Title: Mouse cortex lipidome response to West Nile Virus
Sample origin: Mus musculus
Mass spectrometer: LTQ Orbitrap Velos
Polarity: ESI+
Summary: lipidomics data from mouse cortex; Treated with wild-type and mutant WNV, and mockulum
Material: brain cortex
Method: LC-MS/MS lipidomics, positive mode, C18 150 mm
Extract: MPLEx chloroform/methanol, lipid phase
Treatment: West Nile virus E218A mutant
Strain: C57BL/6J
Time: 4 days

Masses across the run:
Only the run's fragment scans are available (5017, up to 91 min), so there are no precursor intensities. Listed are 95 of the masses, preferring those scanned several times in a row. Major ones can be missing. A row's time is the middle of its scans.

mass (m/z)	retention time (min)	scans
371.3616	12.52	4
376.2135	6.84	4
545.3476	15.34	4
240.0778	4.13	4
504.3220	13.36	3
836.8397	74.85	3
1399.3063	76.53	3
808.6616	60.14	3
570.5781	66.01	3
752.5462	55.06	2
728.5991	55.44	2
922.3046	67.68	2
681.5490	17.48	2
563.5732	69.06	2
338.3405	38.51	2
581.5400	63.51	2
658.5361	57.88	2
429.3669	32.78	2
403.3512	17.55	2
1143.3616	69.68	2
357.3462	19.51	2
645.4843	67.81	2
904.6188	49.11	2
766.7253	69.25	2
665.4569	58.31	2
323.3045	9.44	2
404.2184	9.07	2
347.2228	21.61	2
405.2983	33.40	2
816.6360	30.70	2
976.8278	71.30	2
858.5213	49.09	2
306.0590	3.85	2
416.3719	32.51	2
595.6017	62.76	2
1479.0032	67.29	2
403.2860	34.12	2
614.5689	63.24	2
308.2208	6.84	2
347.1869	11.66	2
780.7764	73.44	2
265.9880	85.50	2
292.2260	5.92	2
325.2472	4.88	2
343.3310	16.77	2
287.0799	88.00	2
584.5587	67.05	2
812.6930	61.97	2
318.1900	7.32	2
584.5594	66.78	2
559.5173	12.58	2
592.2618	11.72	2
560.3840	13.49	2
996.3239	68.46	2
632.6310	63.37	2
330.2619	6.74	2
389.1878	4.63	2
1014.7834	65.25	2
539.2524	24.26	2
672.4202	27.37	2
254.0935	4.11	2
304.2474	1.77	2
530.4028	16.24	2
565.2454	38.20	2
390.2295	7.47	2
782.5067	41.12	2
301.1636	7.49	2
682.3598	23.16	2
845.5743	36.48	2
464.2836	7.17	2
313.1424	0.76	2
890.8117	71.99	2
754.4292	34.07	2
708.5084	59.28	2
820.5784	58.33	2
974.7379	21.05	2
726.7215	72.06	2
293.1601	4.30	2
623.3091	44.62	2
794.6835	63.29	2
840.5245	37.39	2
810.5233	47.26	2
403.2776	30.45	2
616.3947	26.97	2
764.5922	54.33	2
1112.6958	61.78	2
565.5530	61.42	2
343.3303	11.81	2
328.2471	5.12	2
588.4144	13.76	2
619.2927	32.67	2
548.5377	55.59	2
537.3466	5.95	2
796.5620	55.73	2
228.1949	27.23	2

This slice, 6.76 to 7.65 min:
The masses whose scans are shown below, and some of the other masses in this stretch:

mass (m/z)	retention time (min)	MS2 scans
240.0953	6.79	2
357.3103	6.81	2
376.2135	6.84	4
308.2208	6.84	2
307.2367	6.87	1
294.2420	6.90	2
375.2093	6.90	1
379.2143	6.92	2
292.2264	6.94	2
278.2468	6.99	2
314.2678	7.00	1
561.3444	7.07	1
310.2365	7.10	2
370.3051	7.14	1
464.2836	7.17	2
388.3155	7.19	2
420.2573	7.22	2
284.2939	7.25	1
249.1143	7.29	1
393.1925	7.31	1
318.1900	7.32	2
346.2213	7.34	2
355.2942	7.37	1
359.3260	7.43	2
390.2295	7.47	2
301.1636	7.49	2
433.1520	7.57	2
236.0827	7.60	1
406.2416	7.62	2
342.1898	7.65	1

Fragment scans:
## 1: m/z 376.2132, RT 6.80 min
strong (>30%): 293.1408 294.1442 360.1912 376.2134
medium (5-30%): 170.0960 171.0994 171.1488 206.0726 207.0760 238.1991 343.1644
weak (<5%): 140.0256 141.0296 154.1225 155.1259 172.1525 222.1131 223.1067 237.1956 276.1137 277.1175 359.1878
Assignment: Ion formula probably C21H31ClN3O+. A better scan would help confirm this. Some main peaks are unassigned, so the spectrum may be mixed.

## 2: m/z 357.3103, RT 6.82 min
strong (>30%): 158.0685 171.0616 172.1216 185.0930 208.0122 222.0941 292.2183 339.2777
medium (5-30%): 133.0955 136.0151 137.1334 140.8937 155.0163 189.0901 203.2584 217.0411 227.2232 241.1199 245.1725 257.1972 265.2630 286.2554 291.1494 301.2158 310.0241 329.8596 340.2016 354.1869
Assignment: Ion formula probably C20H41N2O3+. A better scan would help confirm this.

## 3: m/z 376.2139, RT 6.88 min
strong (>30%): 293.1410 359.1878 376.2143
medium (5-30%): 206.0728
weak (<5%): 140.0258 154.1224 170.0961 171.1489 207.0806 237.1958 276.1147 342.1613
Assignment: Mass differences fit NH3 to 359.1878. Assigned ions: 359.1878 C21H28ClN2O+, 293.1410 C16H22ClN2O+, 237.1958 C14H25N2O+, 206.0728 C12H13ClN+, 171.1489 C9H19N2O+, 170.0961 C12H12N+. Ion C21H31ClN3O+, likely [M+H]+ of C21H30ClN3O; structure open.

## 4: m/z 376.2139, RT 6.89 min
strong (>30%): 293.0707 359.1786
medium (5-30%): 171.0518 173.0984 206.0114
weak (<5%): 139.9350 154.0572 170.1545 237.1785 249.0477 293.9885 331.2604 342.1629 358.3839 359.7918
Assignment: Ion formula probably C21H31ClN3O+. A better scan would help confirm this.

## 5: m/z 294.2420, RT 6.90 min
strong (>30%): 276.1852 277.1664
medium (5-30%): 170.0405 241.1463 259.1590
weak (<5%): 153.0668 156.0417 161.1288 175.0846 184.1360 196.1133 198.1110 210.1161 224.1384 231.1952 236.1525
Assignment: Composition C18H32NO2+; not identified further. A better scan would help confirm this. Some main peaks are unassigned, so the spectrum may be mixed.

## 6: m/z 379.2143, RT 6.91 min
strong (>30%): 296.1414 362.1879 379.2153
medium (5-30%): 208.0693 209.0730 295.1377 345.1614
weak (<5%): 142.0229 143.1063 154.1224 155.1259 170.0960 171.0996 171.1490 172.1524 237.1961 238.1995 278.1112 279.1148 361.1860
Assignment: Mass differences fit NH3 to 362.1879. By mass alone: 171.1490 C9H19N2O+, 170.0960 C12H12N+. Candidate ion formulas, none certain: C19H31N4O2S+, score 0.63. If right, neutral C19H30N4O2S, [M+H]+.

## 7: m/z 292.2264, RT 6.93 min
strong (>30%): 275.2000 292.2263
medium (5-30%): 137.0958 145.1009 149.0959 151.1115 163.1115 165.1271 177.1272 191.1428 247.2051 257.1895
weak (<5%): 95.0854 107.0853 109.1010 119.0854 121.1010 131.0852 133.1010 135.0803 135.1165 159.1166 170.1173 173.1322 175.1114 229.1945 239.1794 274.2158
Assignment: Composition C18H30NO2+; not identified further.

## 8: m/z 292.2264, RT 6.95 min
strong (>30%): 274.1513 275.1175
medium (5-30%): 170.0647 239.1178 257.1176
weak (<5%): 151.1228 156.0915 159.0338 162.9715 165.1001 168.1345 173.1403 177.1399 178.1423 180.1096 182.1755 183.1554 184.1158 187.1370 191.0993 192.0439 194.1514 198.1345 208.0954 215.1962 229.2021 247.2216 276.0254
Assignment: Composition C18H30NO2+; not identified further. A better scan would help confirm this. Some main peaks are unassigned, so the spectrum may be mixed.

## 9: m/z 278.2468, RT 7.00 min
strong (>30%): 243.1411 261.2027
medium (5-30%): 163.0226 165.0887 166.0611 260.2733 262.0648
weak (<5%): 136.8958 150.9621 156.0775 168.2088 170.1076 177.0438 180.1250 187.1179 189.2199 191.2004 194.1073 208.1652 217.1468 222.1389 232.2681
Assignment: Composition C18H32NO+; not identified further. A better scan would help confirm this. Some main peaks are unassigned, so the spectrum may be mixed.

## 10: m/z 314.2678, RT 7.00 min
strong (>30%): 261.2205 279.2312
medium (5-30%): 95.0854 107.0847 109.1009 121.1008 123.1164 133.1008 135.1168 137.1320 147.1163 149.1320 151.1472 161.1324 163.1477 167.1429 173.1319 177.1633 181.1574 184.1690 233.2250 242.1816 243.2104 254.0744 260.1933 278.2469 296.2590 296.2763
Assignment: Composition C18H36NO3+; not identified further.

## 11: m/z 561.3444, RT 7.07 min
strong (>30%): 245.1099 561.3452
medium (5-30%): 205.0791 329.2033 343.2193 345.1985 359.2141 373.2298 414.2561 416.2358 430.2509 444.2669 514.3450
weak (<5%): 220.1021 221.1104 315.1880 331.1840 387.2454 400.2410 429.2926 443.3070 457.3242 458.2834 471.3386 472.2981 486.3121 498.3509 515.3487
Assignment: Candidate ion formulas, none certain: C30H49N4O4S+, score 0.13.

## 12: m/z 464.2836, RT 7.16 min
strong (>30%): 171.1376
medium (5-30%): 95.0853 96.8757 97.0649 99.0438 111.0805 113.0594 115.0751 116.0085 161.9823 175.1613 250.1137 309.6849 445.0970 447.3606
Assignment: By mass alone: 171.1376 C10H19O2+, 113.0594 C6H9O2+, 111.0805 C7H11O+, 99.0438 C5H7O2+, 97.0649 C6H9O+.

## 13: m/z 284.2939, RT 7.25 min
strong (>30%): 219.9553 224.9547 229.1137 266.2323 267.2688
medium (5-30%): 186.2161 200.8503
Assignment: Mass differences fit NH3 to 267.2688. Composition C18H38NO+; not identified further.

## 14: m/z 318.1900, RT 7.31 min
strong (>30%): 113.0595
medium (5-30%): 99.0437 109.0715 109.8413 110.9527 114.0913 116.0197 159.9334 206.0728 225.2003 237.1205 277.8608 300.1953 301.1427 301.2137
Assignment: Ion formula probably C15H28NO6+. A better scan would help confirm this.

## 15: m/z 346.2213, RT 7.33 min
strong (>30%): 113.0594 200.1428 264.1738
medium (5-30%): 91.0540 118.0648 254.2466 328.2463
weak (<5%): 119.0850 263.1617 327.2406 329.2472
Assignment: Ion formula probably C17H32NO6+. The call may need more than this one scan.

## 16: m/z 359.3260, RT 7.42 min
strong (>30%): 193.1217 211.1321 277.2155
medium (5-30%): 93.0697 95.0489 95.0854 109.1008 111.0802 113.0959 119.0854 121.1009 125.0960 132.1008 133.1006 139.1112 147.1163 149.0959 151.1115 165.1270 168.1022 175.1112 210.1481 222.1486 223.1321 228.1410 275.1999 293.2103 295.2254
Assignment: By mass alone: 151.1115 C10H15O+, 147.1163 C11H15+, 121.1009 C9H13+, 95.0854 C7H11+, 95.0489 C6H7O+.

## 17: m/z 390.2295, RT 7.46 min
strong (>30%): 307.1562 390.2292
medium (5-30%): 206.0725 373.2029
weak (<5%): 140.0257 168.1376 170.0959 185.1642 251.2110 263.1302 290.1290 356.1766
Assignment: Mass differences fit NH3 to 373.2029. By mass alone: 170.0959 C12H12N+. Candidate ion formulas, none certain: C22H33ClN3O+, score 0.39.

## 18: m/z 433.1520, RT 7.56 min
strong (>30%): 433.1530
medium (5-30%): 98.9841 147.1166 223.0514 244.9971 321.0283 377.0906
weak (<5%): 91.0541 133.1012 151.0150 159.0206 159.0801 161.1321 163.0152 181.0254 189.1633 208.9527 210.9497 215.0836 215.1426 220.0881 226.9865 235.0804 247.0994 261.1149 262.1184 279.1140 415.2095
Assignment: Mass differences fit C4H8 to 377.0906. By mass alone: 161.1321 C12H17+, 147.1166 C11H15+.

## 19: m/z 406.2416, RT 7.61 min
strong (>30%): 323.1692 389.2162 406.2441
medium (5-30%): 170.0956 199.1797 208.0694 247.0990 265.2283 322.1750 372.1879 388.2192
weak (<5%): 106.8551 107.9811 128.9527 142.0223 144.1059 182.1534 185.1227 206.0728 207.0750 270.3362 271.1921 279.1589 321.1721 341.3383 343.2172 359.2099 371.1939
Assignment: Mass differences fit NH3 to 389.2162. By mass alone: 170.0956 C12H12N+.

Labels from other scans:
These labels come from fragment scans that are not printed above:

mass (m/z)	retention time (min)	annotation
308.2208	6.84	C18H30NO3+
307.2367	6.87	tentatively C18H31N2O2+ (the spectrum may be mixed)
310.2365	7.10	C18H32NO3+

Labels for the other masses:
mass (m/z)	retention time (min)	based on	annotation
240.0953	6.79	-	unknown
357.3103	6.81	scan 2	tentatively C20H41N2O3+
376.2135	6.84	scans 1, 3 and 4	probably C21H30ClN3O [M+H]+
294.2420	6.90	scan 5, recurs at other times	probably C18H32NO2+ (the spectrum may be mixed) (perhaps background, or a peak's tail)
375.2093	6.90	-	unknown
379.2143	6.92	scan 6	unknown
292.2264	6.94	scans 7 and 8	C18H30NO2+
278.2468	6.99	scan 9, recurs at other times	probably C18H32NO+ (the spectrum may be mixed) (perhaps background, or a peak's tail)
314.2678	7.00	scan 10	C18H36NO3+
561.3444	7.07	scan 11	unknown
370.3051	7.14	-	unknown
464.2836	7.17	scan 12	unknown
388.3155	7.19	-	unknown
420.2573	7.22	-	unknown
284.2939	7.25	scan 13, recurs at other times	probably C18H38NO+ (perhaps background, or a peak's tail)
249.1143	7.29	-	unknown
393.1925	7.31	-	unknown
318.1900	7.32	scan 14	tentatively C15H28NO6+
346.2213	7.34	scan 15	tentatively C17H32NO6+
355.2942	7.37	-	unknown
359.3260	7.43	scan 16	unknown
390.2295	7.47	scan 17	unknown
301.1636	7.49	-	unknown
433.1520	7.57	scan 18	unknown
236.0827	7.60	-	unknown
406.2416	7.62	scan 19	unknown
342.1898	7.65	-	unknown